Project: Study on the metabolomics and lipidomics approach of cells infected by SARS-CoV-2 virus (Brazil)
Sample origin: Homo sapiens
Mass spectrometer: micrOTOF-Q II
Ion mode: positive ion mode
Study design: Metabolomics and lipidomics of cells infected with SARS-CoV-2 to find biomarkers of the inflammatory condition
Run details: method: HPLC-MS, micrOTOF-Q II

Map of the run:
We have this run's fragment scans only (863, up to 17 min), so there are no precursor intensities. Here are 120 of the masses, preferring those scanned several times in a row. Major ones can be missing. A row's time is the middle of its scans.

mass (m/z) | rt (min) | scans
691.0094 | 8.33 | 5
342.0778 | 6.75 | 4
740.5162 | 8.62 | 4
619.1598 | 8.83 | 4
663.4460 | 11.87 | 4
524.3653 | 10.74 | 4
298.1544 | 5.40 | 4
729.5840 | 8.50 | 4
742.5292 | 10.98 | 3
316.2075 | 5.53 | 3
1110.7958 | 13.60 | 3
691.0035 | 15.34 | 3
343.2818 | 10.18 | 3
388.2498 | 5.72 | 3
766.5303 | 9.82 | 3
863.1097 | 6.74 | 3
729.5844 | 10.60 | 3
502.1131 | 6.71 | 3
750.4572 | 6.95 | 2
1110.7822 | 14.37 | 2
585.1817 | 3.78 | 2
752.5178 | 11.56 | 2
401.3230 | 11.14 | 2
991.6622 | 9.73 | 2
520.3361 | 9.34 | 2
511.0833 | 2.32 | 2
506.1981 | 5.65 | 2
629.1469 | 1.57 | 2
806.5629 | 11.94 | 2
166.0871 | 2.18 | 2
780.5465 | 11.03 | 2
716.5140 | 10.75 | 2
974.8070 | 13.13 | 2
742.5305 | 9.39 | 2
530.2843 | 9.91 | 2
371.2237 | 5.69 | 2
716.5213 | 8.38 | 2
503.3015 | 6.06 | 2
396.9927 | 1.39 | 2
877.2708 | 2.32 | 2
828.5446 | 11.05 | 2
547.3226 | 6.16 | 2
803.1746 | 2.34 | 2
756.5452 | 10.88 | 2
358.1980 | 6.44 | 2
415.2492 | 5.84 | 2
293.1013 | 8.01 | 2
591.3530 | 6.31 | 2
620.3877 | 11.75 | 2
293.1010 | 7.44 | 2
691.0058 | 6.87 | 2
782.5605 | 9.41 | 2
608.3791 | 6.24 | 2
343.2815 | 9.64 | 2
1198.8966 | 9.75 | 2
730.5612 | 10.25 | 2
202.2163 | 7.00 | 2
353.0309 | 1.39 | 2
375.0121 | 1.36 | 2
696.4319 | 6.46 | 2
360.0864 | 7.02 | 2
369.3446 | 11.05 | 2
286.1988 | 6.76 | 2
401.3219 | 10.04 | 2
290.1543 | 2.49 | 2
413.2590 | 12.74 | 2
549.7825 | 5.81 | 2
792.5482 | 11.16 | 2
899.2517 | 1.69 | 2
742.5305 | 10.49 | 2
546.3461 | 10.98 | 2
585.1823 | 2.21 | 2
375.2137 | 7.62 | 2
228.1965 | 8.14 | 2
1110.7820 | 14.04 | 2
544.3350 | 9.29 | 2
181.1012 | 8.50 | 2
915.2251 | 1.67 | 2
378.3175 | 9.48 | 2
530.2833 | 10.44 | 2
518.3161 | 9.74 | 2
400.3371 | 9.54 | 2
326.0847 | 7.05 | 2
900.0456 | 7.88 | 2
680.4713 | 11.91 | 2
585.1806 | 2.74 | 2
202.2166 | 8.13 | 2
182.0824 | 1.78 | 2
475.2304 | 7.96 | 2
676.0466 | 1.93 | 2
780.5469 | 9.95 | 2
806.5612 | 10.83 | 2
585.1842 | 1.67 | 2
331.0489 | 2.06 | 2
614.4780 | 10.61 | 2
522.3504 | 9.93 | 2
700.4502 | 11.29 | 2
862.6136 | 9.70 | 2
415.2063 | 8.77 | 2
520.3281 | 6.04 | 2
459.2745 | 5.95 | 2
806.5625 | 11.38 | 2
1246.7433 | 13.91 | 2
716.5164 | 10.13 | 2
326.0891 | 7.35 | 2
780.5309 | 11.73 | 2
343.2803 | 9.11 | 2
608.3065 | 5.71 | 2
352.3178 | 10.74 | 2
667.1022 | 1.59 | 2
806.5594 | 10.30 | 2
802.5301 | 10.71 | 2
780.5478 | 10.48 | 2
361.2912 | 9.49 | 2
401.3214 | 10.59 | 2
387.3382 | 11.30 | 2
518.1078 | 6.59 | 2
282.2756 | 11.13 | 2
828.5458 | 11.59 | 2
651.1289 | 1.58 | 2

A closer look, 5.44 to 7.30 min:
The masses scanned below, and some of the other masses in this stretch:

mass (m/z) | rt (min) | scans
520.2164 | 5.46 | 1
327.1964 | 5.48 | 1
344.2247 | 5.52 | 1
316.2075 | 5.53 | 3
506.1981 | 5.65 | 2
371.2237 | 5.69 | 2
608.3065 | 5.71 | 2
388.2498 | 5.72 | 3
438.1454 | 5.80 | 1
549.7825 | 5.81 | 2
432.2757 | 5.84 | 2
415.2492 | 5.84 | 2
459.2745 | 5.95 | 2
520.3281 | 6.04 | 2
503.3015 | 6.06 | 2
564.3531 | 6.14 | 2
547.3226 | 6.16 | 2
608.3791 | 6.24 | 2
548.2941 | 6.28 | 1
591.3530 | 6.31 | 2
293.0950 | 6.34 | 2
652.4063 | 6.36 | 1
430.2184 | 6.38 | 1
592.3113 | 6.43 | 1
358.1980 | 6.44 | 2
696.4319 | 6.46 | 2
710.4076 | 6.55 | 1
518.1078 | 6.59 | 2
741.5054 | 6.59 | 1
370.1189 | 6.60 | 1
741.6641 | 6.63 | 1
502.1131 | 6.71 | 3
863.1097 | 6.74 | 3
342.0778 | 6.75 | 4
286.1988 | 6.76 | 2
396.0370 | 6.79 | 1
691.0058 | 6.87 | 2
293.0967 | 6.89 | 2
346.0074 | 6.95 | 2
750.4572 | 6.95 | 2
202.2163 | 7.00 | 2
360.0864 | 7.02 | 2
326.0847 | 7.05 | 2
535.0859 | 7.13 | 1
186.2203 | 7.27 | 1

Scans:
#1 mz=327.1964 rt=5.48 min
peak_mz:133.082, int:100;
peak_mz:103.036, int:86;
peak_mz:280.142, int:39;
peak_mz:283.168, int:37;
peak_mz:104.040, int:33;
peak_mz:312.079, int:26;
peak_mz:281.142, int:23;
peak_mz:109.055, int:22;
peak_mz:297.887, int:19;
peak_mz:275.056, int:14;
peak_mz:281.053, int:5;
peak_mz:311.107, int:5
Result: Tentative composition C14H31O8+. A better scan would help confirm this. Some main peaks are unassigned, so the spectrum may be mixed.

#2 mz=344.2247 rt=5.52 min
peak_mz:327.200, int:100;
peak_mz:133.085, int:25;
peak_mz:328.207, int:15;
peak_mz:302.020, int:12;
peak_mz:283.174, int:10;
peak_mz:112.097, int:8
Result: [M+NH4]+ of C14H30O8, probably heptaethylene glycol, OCCOCCOCCOCCOCCOCCOCCO. A better scan would help confirm this. (p = 0.85).
Peak assignments:
  133.085 C6H13O3+ from *CCOCCOCCO
  283.174 C12H27O7+ from *OCCOCCOCCOCCOCCOCCO
  327.200 C14H31O8+
Chance of each structure for C14H30O8 [M+NH4]+:
  heptaethylene glycol, OCCOCCOCCOCCOCCOCCOCCO 0.85
  something else 0.15

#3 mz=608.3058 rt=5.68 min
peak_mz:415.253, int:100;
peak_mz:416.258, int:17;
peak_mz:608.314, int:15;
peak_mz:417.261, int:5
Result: Likely formula C24H46O16 ([M+NH4]+, ion C24H50NO16+). (p = 0.94).
Peak assignments:
  415.253 C18H39O10+
  608.314 C24H50NO16+ precursor
Chance of each structure for C24H46O16 [M+NH4]+:
  O=C(O)C1OC(OCCOCCOCCOCCOCCOCCOCCOCCOCCO)C(O)C(O)C1O (in silico) 0.19
  something else 0.81

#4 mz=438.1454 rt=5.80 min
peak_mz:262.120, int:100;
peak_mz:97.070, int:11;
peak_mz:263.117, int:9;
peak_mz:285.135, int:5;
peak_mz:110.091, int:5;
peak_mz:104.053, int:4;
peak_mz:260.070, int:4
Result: Tentative formulas, best first: C23H24N3O4S+, score 0.14.

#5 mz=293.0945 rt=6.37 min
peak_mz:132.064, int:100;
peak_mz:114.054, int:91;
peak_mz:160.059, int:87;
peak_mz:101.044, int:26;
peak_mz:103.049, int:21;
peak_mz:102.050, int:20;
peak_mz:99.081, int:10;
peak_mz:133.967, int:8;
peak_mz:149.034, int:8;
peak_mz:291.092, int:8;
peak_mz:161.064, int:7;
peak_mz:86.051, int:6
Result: [M+H]+ of C10H16N2O8: EDTA, O=C(O)CN(CCN(CC(=O)O)CC(=O)O)CC(=O)O. (p = 0.92). Likely class: Carboxylic acids and derivatives.
Peak assignments:
  103.049 C3H7N2O2+
  114.054 C5H8NO2+
  132.064 C5H10NO3+
  149.034 C7H5N2O2+
  160.059 C6H10NO4+ from *CCN(CC(=O)O)CC(=O)O
Chance of each structure for C10H16N2O8 [M+H]+:
  EDTA, O=C(O)CN(CCN(CC(=O)O)CC(=O)O)CC(=O)O 0.92
  something else 0.08

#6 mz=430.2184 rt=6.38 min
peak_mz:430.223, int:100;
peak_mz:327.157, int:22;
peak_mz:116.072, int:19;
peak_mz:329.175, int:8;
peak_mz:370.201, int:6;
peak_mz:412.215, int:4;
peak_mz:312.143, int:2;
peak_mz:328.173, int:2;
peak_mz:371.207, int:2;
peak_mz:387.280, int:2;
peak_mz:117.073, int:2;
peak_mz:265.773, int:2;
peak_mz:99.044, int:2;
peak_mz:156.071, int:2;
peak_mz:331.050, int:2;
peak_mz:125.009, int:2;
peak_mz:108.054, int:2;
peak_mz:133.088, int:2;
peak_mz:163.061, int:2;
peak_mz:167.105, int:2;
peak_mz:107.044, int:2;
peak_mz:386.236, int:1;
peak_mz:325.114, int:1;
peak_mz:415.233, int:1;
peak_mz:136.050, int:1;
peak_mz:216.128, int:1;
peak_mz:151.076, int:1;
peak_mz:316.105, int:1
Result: Tentative composition C24H32NO6+. (p = 0.51).
Peak assignments:
  99.044 C5H7O2+
  151.076 C9H11O2+
  167.105 C10H15O2+
  312.143 C15H22NO6+
  327.157 C20H23O4+
  328.173 C16H26NO6+
  329.175 C20H25O4+
  370.201 C22H28NO4+
  430.223 C24H32NO6+ precursor

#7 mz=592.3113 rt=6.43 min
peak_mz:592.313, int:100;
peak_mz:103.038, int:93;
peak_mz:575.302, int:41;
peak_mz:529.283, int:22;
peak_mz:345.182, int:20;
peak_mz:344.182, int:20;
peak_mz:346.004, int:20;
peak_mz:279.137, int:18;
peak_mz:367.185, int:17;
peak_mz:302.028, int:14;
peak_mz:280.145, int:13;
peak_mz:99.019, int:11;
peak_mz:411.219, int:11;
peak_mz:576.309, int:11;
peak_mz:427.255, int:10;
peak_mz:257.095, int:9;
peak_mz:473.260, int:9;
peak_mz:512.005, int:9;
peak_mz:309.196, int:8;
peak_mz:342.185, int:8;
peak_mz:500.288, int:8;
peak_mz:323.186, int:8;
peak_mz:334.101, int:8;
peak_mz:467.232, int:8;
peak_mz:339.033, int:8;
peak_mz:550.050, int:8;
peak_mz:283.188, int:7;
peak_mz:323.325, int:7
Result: Small ions: 103.038 C4H7O3+.

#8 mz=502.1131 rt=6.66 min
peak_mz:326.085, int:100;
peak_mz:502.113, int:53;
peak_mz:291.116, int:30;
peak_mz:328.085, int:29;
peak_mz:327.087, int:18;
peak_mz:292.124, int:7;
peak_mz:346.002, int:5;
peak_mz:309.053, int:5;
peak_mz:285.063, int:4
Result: [M+H]+ of C24H21ClFN3O6; best candidate, uncertain: Cc1n2c(c[n+]1C1OC(C(=O)[O-])C(O)C(O)C1O)CN=C(c1ccccc1F)c1cc(Cl)ccc1-2. (p = 0.67). Likely class: Benzodiazepines.
Peak assignments:
  326.085 C18H14ClFN3+
  346.002 C15H6ClFN3O4+
  502.113 C24H22ClFN3O6+ precursor
Chance of each structure for C24H21ClFN3O6 [M+H]+:
  Cc1n2c(c[n+]1C1OC(C(=O)[O-])C(O)C(O)C1O)CN=C(c1ccccc1F)c1cc(Cl)ccc1-2 0.67
  something else 0.33

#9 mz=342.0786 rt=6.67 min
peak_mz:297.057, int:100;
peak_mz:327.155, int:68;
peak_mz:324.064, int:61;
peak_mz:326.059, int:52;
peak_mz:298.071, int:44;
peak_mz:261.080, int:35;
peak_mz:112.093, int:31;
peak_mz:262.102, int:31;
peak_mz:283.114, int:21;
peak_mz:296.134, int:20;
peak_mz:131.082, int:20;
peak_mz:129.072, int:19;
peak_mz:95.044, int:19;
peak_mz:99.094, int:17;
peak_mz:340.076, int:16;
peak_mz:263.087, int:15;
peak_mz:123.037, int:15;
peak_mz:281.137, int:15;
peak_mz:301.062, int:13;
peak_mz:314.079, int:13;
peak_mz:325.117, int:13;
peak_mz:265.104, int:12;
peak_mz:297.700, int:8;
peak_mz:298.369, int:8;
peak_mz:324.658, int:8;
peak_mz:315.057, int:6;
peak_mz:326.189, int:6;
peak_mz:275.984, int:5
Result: Likely formula C18H13ClFN3O ([M+H]+, ion C18H14ClFN3O+).

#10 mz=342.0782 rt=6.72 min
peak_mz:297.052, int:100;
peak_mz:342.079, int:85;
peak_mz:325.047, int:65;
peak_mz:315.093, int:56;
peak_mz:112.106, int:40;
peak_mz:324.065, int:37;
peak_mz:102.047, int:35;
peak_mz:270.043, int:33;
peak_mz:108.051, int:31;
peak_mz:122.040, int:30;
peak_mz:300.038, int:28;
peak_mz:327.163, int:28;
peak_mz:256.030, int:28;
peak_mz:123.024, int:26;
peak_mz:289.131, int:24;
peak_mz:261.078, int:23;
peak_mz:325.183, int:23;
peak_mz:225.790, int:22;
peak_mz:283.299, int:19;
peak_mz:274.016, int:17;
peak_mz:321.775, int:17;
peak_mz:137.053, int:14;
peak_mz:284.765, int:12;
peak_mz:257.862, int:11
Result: Tentative composition C18H14ClFN3O+. Some main peaks are unassigned, so the spectrum may be mixed.

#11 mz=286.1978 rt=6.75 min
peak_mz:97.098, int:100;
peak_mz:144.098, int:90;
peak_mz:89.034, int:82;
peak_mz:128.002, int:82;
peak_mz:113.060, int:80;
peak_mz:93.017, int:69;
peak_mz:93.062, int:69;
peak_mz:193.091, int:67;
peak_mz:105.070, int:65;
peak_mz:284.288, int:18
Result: No confident match or formula.

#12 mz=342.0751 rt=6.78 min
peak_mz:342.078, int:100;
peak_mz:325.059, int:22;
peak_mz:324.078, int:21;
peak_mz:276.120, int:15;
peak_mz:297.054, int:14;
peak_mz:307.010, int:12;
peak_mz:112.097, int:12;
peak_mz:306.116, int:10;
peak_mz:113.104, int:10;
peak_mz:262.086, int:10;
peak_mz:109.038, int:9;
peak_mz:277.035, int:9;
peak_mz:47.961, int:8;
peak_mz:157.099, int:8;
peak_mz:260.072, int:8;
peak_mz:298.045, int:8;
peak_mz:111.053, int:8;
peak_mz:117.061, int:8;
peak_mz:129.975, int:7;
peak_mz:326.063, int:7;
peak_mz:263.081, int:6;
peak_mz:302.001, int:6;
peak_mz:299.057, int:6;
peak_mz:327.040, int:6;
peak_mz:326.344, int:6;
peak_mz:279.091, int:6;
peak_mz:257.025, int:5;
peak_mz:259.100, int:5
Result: Tentative composition C18H14ClFN3O+. A better scan would help confirm this. Some main peaks are unassigned, so the spectrum may be mixed.

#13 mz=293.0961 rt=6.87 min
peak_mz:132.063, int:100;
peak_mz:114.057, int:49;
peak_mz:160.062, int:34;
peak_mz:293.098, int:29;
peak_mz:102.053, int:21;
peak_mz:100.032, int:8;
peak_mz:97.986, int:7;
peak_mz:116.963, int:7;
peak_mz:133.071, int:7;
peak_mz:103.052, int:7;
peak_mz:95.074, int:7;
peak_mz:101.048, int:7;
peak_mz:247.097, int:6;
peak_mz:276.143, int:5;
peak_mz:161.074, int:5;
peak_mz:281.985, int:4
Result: Composition C10H17N2O8+; not identified further. A better scan would help confirm this.

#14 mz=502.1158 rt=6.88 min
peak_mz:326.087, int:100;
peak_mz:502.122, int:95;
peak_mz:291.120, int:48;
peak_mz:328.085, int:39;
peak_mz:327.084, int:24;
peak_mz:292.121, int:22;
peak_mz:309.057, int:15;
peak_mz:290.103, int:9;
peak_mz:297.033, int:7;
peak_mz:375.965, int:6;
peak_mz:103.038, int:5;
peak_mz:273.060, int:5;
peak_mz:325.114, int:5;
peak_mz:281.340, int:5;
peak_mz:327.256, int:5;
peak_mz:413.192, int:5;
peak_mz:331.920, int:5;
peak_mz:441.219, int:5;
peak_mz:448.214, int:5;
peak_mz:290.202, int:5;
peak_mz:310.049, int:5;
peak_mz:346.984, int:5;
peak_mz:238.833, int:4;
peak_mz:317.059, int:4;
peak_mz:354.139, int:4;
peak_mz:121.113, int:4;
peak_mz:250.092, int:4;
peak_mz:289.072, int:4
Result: Mass differences fit C6H8O6 to 326.087. Tentative formulas, best first: C20H24NO14+, score 0.53. Assuming C20H24NO14+: assigned ions: 346.984 C11H7O13+, 328.085 C10H18NO11+, 327.084 C18H15O6+, 326.087 C14H16NO8+, 309.057 C14H13O8+, 291.120 C16H19O5+, 290.103 C15H16NO5+, 273.060 C11H13O8+, 250.092 C9H16NO7+, 103.038 C4H7O3+.

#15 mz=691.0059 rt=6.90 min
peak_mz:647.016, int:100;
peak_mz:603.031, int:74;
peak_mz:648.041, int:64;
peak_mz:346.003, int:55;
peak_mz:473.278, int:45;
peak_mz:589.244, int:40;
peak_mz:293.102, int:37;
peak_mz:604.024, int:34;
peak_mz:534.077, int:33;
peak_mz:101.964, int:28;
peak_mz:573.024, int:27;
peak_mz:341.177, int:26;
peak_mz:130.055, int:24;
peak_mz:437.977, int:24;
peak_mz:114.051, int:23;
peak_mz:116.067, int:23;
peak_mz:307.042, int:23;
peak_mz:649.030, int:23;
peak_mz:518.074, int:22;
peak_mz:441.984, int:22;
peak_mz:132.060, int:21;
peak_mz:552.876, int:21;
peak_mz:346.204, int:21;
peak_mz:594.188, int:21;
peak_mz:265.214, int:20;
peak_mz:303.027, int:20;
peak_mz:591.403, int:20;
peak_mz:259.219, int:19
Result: Mass differences fit CO2 to 647.016.

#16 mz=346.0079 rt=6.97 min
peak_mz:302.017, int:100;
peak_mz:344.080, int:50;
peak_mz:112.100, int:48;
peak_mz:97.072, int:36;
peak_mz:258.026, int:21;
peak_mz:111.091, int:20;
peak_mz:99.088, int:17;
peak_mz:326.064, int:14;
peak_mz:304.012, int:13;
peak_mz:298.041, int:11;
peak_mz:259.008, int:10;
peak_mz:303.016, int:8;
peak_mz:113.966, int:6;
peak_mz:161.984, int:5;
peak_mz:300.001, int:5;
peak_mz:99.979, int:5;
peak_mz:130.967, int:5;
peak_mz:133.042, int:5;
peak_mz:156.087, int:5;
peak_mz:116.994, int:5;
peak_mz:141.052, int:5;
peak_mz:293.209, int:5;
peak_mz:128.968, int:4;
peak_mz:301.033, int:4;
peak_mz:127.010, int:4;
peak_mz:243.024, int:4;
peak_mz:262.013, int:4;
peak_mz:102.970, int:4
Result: Mass differences fit CO2 to 302.017. Small ions: 111.091 C6H11N2+.

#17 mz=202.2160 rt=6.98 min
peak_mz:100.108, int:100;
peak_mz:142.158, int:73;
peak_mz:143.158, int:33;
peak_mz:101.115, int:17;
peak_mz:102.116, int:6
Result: Tentative composition C12H28NO+. A better scan would help confirm this. Some main peaks are unassigned, so the spectrum may be mixed.

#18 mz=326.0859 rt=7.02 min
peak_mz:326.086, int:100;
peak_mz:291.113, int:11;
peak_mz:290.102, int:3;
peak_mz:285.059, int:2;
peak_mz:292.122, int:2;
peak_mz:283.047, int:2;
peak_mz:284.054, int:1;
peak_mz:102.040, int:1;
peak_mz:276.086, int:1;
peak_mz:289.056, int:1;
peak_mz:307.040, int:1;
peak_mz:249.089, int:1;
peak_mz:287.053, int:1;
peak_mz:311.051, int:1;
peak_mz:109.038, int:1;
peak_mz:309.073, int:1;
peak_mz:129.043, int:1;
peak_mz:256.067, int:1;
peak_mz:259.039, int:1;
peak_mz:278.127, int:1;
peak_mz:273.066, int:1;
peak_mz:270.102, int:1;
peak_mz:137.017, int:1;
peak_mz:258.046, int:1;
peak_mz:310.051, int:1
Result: Tentatively Midazolam, Cc1ncc2n1-c1ccc(Cl)cc1C(c1ccccc1F)=NC2 or a related isomer (C18H13ClFN3, [M+H]+). A better scan would help confirm this. (p = 0.65).
Peak assignments:
  129.043 C8H5N2+
  258.046 C15H10ClFN+
  285.059 C16H11ClFN2+
  291.113 C18H14FN3+•
  310.051 C17H10ClFN3+
  326.086 C18H14ClFN3+ precursor
Chance of each structure for C18H13ClFN3 [M+H]+:
  Midazolam, Cc1ncc2n1-c1ccc(Cl)cc1C(c1ccccc1F)=NC2 0.38
  something else 0.62

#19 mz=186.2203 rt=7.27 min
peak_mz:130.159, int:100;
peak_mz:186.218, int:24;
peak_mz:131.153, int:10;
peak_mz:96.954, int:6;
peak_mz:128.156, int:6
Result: Composition C12H28N+; not identified further. (p = 0.96). Likely class: Organonitrogen compounds. A better scan would help confirm this.
Peak assignments:
  130.159 C8H20N+

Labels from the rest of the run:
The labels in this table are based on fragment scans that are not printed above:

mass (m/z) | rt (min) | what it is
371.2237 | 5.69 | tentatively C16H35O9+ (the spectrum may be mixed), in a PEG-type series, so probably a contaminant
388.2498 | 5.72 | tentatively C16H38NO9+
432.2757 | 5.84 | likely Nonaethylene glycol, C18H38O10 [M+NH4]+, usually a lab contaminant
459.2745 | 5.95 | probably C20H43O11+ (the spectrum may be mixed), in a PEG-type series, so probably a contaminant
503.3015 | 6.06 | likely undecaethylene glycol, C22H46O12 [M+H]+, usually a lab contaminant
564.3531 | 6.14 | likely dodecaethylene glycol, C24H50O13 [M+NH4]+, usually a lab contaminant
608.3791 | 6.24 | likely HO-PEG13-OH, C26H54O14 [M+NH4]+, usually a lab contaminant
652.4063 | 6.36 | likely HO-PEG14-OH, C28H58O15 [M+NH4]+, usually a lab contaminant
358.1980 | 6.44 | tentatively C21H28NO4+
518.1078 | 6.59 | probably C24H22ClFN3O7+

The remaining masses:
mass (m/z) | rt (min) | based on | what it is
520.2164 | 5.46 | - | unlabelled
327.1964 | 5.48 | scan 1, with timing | probably [M+H]+ of the molecule that gives 344.2247 (likely heptaethylene glycol), usually a lab contaminant
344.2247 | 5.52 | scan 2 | likely heptaethylene glycol, C14H30O8 [M+NH4]+, usually a lab contaminant
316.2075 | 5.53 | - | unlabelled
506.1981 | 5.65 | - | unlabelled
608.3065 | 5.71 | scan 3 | probably C24H46O16 [M+NH4]+
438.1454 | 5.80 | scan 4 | unlabelled
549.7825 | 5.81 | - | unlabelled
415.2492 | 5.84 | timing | probably [M+H]+ of the molecule that gives 432.2757 (likely Nonaethylene glycol), usually a lab contaminant
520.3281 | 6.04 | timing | probably [M+NH4]+ of the molecule that gives 503.3015 (likely undecaethylene glycol), usually a lab contaminant
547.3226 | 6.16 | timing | probably [M+H]+ of the molecule that gives 564.3531 (likely dodecaethylene glycol), usually a lab contaminant
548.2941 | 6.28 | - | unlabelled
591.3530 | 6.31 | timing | probably [M+H]+ of the molecule that gives 608.3791 (likely HO-PEG13-OH), usually a lab contaminant
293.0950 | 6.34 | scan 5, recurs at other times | EDTA, C10H16N2O8 [M+H]+, usually a lab contaminant (perhaps background, or a peak's tail)
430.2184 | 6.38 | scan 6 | tentatively C24H32NO6+
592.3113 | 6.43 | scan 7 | unlabelled
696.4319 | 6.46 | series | likely an ethoxylated polymer, one of a series with steps of C2H4O
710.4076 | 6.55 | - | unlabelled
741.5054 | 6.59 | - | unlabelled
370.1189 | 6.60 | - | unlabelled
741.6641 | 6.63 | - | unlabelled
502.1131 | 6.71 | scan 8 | tentatively Cc1n2c(c[n+]1C1OC(C(=O)[O-])C(O)C(O)C1O)CN=C(c1ccccc1F)c1cc(Cl)ccc1-2, C24H21ClFN3O6 [M+H]+
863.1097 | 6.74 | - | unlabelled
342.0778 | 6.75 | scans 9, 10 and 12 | probably C18H13ClFN3O [M+H]+
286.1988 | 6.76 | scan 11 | unlabelled
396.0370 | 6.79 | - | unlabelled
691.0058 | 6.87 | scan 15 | unlabelled
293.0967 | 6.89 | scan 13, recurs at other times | probably C10H17N2O8+ (perhaps background, or a peak's tail)
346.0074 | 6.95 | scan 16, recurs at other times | unlabelled (perhaps background, or a peak's tail)
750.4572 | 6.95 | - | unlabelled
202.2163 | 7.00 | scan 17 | tentatively C12H28NO+ (the spectrum may be mixed)
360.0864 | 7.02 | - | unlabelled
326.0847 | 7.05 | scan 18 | tentatively Midazolam or an isomer, C18H13ClFN3 [M+H]+
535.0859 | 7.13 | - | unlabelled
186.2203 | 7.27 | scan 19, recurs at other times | probably C12H28N+ (perhaps background, or a peak's tail)

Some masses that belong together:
- At 5.52 min, 2 masses probably come from one molecule, likely heptaethylene glycol (C14H30O8), usually a lab contaminant: 344.2247 [M+NH4]+ and 327.1964 [M+H]+.
- At 5.84 min, 2 masses probably come from one molecule, likely Nonaethylene glycol (C18H38O10), usually a lab contaminant: 432.2757 [M+NH4]+ and 415.2492 [M+H]+.
- At 6.06 min, 2 masses probably come from one molecule, likely undecaethylene glycol (C22H46O12), usually a lab contaminant: 503.3015 [M+H]+ and 520.3281 [M+NH4]+.
- At 6.14 min, 2 masses probably come from one molecule, likely dodecaethylene glycol (C24H50O13), usually a lab contaminant: 564.3531 [M+NH4]+ and 547.3226 [M+H]+.
- At 6.24 min, 2 masses probably come from one molecule, likely HO-PEG13-OH (C26H54O14), usually a lab contaminant: 608.3791 [M+NH4]+ and 591.3530 [M+H]+.